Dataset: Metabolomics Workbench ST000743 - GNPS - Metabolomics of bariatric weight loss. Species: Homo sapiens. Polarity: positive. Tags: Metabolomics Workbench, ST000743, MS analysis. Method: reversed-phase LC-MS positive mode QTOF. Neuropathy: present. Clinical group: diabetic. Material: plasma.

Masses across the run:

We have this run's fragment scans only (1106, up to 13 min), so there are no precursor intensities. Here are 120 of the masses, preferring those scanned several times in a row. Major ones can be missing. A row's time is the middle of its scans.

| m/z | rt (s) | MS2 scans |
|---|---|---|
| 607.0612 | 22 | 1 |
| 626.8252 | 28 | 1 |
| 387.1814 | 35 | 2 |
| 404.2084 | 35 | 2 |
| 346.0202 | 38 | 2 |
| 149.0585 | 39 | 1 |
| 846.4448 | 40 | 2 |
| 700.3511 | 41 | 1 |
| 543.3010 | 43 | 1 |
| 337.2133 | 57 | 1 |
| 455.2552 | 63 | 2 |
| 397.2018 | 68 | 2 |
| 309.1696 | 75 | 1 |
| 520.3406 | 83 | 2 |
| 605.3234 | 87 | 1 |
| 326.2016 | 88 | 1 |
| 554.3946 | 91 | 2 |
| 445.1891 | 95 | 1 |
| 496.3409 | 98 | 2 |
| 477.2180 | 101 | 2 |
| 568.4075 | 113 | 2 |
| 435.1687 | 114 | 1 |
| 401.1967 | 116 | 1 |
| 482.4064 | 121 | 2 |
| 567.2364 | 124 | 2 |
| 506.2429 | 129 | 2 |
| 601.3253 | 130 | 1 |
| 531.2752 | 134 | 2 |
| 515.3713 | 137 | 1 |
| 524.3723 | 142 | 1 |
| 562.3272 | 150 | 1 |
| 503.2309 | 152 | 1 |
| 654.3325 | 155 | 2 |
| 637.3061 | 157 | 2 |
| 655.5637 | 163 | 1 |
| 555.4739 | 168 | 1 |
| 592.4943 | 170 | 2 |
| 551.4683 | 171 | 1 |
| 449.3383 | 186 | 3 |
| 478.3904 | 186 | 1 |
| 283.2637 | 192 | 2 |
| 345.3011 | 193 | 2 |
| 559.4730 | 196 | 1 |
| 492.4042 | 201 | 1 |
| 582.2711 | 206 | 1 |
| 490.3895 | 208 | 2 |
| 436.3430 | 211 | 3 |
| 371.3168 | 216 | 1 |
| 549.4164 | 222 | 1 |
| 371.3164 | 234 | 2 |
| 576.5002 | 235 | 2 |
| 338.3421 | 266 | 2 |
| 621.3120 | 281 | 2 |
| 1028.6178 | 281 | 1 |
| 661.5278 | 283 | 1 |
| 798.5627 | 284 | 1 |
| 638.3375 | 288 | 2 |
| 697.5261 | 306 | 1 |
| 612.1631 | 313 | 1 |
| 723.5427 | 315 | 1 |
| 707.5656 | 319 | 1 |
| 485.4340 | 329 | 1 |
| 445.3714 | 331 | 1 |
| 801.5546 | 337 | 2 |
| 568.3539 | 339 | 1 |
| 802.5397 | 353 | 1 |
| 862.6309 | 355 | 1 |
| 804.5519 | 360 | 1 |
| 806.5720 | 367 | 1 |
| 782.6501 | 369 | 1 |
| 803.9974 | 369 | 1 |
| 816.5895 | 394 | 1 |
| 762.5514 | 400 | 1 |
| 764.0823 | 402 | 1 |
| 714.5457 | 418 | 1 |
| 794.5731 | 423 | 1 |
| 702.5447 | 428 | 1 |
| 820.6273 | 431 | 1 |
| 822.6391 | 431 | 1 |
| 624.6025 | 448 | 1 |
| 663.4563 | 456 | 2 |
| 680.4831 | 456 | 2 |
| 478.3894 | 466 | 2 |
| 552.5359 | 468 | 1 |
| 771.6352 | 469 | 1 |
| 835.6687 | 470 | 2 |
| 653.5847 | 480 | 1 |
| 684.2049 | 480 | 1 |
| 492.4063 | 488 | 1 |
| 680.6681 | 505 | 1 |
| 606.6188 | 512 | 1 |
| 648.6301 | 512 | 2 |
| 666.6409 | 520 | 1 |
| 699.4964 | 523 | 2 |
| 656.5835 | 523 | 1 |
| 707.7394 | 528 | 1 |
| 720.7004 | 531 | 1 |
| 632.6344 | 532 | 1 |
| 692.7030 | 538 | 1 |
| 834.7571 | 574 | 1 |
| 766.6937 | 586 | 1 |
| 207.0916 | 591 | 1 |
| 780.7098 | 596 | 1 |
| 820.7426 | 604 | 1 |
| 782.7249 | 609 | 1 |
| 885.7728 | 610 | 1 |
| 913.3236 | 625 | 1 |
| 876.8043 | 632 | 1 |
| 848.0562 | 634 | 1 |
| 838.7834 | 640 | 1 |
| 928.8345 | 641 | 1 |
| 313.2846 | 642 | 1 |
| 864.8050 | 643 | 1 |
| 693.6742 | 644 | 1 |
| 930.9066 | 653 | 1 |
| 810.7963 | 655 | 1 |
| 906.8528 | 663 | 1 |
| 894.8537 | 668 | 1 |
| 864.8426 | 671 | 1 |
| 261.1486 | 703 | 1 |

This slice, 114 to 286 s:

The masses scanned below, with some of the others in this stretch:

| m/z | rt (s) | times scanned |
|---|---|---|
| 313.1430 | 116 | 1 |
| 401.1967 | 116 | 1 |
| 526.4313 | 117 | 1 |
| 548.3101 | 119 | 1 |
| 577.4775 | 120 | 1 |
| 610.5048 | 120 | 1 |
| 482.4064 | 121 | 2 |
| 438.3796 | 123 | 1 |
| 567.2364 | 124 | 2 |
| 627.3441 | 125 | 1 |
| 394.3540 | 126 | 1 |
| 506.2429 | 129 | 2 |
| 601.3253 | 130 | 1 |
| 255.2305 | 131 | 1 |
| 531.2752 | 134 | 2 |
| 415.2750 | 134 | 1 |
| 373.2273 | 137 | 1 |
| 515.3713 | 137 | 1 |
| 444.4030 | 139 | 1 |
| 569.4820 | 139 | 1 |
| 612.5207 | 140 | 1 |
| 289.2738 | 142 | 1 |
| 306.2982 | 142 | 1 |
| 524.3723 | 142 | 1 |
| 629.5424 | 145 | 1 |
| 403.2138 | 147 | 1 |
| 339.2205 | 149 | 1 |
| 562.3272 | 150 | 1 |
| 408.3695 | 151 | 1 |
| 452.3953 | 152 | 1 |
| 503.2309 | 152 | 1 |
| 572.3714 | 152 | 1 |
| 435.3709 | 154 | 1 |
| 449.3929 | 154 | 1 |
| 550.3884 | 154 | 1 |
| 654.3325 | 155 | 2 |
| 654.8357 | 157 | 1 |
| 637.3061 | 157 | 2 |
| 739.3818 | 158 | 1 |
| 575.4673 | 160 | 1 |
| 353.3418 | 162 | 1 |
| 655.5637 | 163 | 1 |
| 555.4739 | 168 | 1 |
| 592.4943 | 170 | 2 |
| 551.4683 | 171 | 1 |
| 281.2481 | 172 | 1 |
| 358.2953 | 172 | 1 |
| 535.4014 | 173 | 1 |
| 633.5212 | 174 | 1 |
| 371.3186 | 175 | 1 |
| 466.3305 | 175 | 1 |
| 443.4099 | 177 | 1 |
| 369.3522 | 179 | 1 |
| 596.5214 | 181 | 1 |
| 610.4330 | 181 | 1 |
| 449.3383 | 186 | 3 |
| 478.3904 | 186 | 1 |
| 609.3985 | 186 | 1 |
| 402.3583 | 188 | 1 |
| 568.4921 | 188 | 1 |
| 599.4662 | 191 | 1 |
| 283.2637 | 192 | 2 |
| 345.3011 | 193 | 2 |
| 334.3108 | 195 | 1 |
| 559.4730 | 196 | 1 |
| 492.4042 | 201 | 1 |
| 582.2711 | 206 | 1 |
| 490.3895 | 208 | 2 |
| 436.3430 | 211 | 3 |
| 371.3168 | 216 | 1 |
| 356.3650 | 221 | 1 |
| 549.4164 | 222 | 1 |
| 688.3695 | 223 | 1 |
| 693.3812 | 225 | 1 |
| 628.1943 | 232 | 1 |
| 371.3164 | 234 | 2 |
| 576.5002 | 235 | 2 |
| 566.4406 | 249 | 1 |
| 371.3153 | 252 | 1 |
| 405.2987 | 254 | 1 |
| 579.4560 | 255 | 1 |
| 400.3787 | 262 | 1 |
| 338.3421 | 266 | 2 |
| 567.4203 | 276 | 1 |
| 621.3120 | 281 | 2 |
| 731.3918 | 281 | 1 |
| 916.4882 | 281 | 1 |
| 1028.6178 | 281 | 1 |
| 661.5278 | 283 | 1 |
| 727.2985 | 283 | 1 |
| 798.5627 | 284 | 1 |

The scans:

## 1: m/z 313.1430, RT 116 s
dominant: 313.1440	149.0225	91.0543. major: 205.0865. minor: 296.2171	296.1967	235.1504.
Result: Likely Benzyl butyl phthalate, CCCCOC(=O)c1ccccc1C(=O)OCc1ccccc1 or a close isomer (C19H20O4, [M+H]+). Estimated probability 0.80. Class: Benzene and substituted derivatives.
Peak formulas, by exact mass:
91.0543: C7H7+
149.0225: C8H5O3+
205.0865: C12H13O3+
313.1440: precursor
Structure candidates for C19H20O4 [M+H]+, most likely first:
Benzyl butyl phthalate, CCCCOC(=O)c1ccccc1C(=O)OCc1ccccc1 0.44
other 0.56

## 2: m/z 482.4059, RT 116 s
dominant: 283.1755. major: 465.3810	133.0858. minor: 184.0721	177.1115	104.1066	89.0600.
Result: Ion C25H56NO7+, likely [M+NH4]+ of C25H52O7; structure open. Estimated probability 0.93.
Peak formulas, by exact mass:
283.1755: C12H27O7+
Structure candidates for C25H52O7 [M+NH4]+, most likely first:
CCCCCCCCCCCCCOCCOCCOCCOCCOCCOCCO 0.22
CCCCCCCCCCCC(C)OCCOCCOCCOCCOCCOCCO (in silico) 0.10
other 0.68

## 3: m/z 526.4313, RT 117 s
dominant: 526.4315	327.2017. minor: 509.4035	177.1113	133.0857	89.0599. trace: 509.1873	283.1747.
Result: Ion C27H60NO8+, likely [M+NH4]+ of C27H56O8; structure open. Estimated probability 0.92.
Peak formulas, by exact mass:
283.1747: C12H27O7+
327.2017: C14H31O8+
509.4035: C27H57O8+
526.4315: precursor

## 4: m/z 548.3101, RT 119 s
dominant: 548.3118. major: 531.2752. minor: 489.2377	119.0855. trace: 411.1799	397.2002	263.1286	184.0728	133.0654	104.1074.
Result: Low-mass fragments fit 119.0855 C9H11+, 104.1074 C5H14NO+.

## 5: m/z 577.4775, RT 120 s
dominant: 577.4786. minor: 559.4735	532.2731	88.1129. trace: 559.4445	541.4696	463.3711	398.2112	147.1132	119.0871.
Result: Low-mass fragments fit 88.1129 C5H14N+.

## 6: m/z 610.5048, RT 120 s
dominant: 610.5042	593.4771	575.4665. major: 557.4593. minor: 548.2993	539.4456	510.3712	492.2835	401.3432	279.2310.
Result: Ion C36H68NO6+, likely [M+NH4]+ of C36H64O6; structure open. Estimated probability 0.95.
Peak formulas, by exact mass:
279.2310: C18H31O2+
539.4456: C36H59O3+
575.4665: C36H63O5+
593.4771: C36H65O6+
610.5042: precursor

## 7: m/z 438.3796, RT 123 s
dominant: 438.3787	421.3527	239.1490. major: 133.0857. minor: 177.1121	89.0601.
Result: Ion C23H52NO6+, likely [M+NH4]+ of C23H48O6; structure open. Estimated probability 0.98.
Peak formulas, by exact mass:
239.1490: C10H23O6+
421.3527: C23H49O6+
438.3787: precursor
Structure candidates for C23H48O6 [M+NH4]+, most likely first:
2-[2-[2-[2-(2-tridecoxyethoxy)ethoxy]ethoxy]ethoxy]ethanol, CCCCCCCCCCCCCOCCOCCOCCOCCOCCO 0.20
CCCCCCCCCCCC(C)OCCOCCOCCOCCOCCO (in silico) 0.08
CC(C)CC(C)CCCC(C)CCOCCOCCOCCOCCOCCO 0.03
other 0.69

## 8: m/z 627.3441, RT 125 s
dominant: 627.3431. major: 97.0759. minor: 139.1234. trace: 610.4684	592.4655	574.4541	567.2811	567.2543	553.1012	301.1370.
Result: Low-mass fragments fit 139.1234 C8H15N2+, 97.0759 C5H9N2+.

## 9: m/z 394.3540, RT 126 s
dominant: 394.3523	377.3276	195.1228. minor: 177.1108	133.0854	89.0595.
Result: Ion C21H48NO5+, likely [M+NH4]+ of C21H44O5; structure open. Estimated probability 0.95.
Peak formulas, by exact mass:
195.1228: C8H19O5+
377.3276: C21H45O5+
394.3523: precursor
Structure candidates for C21H44O5 [M+NH4]+, most likely first:
2-[2-[2-(2-tridecoxyethoxy)ethoxy]ethoxy]ethanol, CCCCCCCCCCCCCOCCOCCOCCOCCO 0.26
2-[2-[2-[2-(11-methyldodecoxy)ethoxy]ethoxy]ethoxy]ethanol, CC(C)CCCCCCCCCCOCCOCCOCCOCCO 0.03
other 0.71

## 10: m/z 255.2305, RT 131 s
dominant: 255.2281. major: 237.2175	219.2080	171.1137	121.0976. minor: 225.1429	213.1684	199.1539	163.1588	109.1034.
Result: Precursor loses 2 H2O to 219.2080.

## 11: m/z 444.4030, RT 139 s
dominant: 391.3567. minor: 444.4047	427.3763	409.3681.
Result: Ion C26H54NO4+, likely [M+NH4]+ of C26H50O4; structure open. Estimated probability 0.80.
Peak formulas, by exact mass:
391.3567: C26H47O2+
409.3681: C26H49O3+
427.3763: C26H51O4+
444.4047: precursor

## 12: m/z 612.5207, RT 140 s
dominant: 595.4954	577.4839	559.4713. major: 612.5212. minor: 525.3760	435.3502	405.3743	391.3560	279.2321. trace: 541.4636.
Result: Ion C36H70NO6+, likely [M+NH4]+ of C36H66O6; structure open. Estimated probability 0.86.
Peak formulas, by exact mass:
279.2321: C18H31O2+
391.3560: C26H47O2+
405.3743: C27H49O2+
541.4636: C36H61O3+
559.4713: C36H63O4+
577.4839: C36H65O5+
595.4954: C36H67O6+
612.5212: precursor

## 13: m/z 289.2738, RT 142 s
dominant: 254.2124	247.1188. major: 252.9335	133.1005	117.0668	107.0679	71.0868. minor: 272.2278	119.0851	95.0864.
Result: Not annotated.

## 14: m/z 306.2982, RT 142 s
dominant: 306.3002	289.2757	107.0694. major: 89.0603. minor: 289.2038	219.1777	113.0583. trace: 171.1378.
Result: Low-mass fragments fit 107.0694 C4H11O3+, 89.0603 C4H9O2+. Possible markers: 89.0603 (polyethylene glycol unit).

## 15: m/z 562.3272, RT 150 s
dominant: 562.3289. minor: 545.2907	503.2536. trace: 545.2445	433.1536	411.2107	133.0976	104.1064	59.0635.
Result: Precursor loses C3H9N to 503.2536. Low-mass fragments fit 104.1064 C5H14NO+. Possible markers: 104.1064 (choline).

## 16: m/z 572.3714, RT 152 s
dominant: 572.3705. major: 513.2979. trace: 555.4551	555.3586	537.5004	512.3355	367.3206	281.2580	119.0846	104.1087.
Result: The ion is C28H56NNaO7P+. This ion alone may not settle the call.

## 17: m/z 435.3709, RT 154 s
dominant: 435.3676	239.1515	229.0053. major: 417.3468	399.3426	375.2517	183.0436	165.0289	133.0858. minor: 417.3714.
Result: Best ion formula, uncertain: C24H51O6+. This ion alone may not settle the call.

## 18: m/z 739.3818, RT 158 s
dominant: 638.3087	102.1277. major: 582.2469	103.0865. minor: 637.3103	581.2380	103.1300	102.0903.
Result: Low-mass fragments fit 103.0865 C4H11N2O+, 102.1277 C6H16N+.

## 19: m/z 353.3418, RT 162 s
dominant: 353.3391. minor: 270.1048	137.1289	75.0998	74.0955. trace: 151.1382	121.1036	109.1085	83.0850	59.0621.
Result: Low-mass fragments fit 83.0850 C6H11+, 74.0955 C4H12N+.

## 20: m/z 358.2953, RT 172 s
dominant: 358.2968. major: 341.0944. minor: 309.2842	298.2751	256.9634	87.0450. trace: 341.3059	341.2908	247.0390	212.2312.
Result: Best ion formula, uncertain: C20H40NO4+.

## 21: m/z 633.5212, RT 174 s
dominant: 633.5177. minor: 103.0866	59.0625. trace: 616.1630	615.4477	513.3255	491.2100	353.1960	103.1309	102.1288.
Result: The ion is C38H69N2O5+. This ion alone may not settle the call.

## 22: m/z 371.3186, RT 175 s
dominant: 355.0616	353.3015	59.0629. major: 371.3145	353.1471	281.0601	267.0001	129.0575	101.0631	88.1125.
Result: The ion is C22H43O4+. A better scan would help confirm this.

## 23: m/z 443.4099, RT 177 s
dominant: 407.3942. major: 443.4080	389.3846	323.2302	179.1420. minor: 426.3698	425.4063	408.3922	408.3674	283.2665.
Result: Best ion formula, uncertain: C27H55O4+. A better scan would help confirm this.

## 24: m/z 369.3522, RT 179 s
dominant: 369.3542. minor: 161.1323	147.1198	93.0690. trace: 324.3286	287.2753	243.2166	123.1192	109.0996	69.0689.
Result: Precursor loses CH3NO to 324.3286. Low-mass fragments fit 161.1323 C12H17+, 93.0690 C7H9+, 69.0689 C5H9+.

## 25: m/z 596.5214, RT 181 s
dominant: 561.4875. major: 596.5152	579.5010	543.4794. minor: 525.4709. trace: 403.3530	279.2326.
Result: Best ion formula, uncertain: C36H70NO5+. Estimated probability 0.76.
Peak formulas, by exact mass:
279.2326: C18H31O2+
543.4794: C36H63O3+
561.4875: C36H65O4+
579.5010: C36H67O5+

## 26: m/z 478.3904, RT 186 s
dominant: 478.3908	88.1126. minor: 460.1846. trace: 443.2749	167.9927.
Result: Best ion formula, uncertain: C29H52NO4+. A better scan would help confirm this. Estimated probability 0.70.
Peak formulas, by exact mass:
88.1126: C5H14N+
478.3908: precursor

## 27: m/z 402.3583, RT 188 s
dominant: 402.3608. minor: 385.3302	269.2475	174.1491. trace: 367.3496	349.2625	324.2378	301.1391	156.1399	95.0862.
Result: Ranked ion formulas (unconfirmed): C23H48NO4+ 0.84. Under C23H48NO4+: assigned ions: 385.3302 C23H45O4+, 269.2475 C17H33O2+, 174.1491 C9H20NO2+, 95.0862 C7H11+. Precursor loses NH3 to 385.3302.

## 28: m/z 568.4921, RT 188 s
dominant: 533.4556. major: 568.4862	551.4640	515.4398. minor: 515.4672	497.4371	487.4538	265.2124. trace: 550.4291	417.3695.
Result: Best ion formula, uncertain: C34H66NO5+. Estimated probability 0.58.
Peak formulas, by exact mass:
497.4371: C34H57O2+
515.4672: C31H63O5+
533.4556: C34H61O4+
551.4640: C34H63O5+
568.4862: precursor

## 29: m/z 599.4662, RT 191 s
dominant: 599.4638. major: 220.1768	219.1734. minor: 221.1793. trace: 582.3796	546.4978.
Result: Best ion formula, uncertain: C36H64NaO5+. This ion alone may not settle the call.

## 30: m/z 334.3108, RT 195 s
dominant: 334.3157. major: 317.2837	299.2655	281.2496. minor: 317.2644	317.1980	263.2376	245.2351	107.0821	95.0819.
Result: Precursor loses NH3 to 317.2837.

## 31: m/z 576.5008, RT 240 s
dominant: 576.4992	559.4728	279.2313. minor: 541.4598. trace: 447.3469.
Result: Ion C36H66NO4+, likely [M+NH4]+ of C36H62O4; structure open. Estimated probability 0.98.
Peak formulas, by exact mass:
279.2313: C18H31O2+
447.3469: C28H47O4+
541.4598: C36H61O3+
559.4728: C36H63O4+
576.4992: precursor

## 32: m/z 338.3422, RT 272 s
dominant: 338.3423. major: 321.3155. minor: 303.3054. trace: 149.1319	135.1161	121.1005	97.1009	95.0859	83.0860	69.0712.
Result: Lipid FA 22:1 amide (C22H43NO, [M+H]+), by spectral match. Double-bond position and branching are not determined.
Peak formulas, by exact mass:
83.0860: C6H11+
95.0859: C7H11+
97.1009: C7H13+
121.1005: C9H13+
135.1161: C10H15+
149.1319: C11H17+
303.3054: C22H39+
321.3155: C22H41O+
338.3423: precursor

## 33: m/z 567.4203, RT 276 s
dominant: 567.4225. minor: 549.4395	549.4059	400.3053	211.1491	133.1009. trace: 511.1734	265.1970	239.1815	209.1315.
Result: Precursor loses H2O to 549.4059. Low-mass fragments fit 133.1009 C10H13+.

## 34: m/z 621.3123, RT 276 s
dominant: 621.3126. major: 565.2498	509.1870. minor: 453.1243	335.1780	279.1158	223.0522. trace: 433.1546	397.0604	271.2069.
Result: Ion C33H51O7P2+, likely [M+H]+ of C33H50O7P2; structure open. Estimated probability 0.94.
Peak formulas, by exact mass:
223.0522: C11H12O3P+
271.2069: C19H27O+
397.0604: C17H19O7P2+
433.1546: C19H31O7P2+
453.1243: C21H27O7P2+
509.1870: C25H35O7P2+
565.2498: C29H43O7P2+
621.3126: precursor

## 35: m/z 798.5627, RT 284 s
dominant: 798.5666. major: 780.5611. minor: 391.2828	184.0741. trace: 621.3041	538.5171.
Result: The ion is C44H81NO9P+.

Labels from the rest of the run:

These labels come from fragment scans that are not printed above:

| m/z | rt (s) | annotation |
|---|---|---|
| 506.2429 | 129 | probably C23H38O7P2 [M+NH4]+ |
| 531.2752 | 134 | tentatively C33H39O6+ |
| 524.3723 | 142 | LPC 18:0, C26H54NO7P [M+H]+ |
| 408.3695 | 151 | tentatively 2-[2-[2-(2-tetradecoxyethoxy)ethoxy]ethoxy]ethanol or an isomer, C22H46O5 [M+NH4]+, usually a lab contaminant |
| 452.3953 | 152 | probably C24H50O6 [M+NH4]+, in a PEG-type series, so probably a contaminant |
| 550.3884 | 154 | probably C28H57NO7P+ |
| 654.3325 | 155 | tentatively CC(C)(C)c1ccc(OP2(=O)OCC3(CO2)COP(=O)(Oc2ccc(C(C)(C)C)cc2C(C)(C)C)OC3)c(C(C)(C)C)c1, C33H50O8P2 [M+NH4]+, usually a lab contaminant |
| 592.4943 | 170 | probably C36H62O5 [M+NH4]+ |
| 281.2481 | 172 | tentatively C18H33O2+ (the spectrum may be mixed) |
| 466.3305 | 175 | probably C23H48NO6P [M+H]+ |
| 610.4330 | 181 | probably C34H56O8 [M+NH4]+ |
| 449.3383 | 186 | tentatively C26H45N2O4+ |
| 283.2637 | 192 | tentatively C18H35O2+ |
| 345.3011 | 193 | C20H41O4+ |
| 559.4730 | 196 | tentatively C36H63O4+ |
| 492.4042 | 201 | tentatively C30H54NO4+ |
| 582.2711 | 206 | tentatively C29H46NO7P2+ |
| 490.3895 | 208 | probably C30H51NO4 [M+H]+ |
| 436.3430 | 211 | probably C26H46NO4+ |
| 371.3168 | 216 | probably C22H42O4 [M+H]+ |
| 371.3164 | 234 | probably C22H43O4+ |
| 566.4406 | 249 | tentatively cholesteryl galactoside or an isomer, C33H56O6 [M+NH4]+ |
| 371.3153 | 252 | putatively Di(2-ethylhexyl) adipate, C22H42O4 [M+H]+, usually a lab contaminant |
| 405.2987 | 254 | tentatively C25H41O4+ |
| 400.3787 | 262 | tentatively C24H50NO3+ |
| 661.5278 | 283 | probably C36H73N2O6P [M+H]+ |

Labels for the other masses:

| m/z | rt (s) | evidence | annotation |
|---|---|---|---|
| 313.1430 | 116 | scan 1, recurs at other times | likely Benzyl butyl phthalate or an isomer, C19H20O4 [M+H]+, usually a lab contaminant (perhaps background, or a peak's tail) |
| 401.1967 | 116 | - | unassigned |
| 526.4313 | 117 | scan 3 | probably C27H56O8 [M+NH4]+, in a PEG-type series, so probably a contaminant |
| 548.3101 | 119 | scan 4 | unassigned |
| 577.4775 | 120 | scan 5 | unassigned |
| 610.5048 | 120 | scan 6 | probably C36H64O6 [M+NH4]+ |
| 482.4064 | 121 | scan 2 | probably C25H52O7 [M+NH4]+, in a PEG-type series, so probably a contaminant |
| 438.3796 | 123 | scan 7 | probably C23H48O6 [M+NH4]+, in a PEG-type series, so probably a contaminant |
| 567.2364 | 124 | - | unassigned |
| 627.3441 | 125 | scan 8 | unassigned |
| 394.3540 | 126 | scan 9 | probably C21H44O5 [M+NH4]+, in a PEG-type series, so probably a contaminant |
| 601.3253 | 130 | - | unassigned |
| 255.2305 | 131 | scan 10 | unassigned |
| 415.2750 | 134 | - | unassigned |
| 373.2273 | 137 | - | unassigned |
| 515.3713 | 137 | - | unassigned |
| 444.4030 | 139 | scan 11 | probably C26H50O4 [M+NH4]+ |
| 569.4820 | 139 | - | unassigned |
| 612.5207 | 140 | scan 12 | probably C36H66O6 [M+NH4]+ |
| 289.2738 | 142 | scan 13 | unassigned |
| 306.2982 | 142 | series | probably an ethoxylated polymer, in a series 44.026 Da apart in neutral mass |
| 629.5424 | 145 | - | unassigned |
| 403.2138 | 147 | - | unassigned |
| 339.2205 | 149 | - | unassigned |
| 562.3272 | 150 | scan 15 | unassigned |
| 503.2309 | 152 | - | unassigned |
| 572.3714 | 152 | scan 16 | probably C28H56NNaO7P+ |
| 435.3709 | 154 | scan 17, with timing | probably [M+H]+ of the molecule that gives 452.3953 (C24H50O6), in a PEG-type series, so probably a contaminant |
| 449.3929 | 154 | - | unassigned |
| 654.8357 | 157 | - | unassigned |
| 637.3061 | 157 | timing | probably [M+H]+ of the molecule that gives 654.3325 (C33H50O8P2), usually a lab contaminant |
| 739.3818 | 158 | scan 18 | unassigned |
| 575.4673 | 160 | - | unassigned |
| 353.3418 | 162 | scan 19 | unassigned |
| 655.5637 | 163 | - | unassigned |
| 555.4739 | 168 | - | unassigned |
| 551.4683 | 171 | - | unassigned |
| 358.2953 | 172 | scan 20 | tentatively C20H40NO4+ |
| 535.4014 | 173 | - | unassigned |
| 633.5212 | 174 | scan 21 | probably C38H69N2O5+ |
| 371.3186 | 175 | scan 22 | probably C22H43O4+ |
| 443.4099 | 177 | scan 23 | tentatively C27H55O4+ |
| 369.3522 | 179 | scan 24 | unassigned |
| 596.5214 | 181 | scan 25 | tentatively C36H70NO5+ |
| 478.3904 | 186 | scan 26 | tentatively C29H52NO4+ |
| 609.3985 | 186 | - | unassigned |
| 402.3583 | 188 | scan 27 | unassigned |
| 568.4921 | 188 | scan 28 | tentatively C34H66NO5+ |
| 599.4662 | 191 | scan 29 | tentatively C36H64NaO5+ |
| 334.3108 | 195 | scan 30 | unassigned |
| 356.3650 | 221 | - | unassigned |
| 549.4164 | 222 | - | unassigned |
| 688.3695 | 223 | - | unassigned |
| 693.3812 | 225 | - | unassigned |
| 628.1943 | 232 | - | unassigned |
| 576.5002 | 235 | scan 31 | probably C36H62O4 [M+NH4]+ |
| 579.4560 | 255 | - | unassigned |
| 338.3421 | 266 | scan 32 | putatively FA 22:1 amide, C22H43NO [M+H]+, usually a lab contaminant |
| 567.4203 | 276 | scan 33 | unassigned |
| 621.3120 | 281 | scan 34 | probably C33H50O7P2 [M+H]+ |
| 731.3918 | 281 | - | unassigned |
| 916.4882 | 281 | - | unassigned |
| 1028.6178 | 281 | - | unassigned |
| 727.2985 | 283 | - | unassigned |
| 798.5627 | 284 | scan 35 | probably C44H81NO9P+ |

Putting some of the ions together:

- At 152 s, 2 masses probably come from one molecule, C24H50O6, in a PEG-type series, so probably a contaminant: 452.3953 [M+NH4]+ and 435.3709 [M+H]+.
- At 155 s, 2 masses probably come from one molecule, tentatively CC(C)(C)c1ccc(OP2(=O)OCC3(CO2)COP(=O)(Oc2ccc(C(C)(C)C)cc2C(C)(C)C)OC3)c(C(C)(C)C)c1 (C33H50O8P2), usually a lab contaminant: 654.3325 [M+NH4]+ and 637.3061 [M+H]+.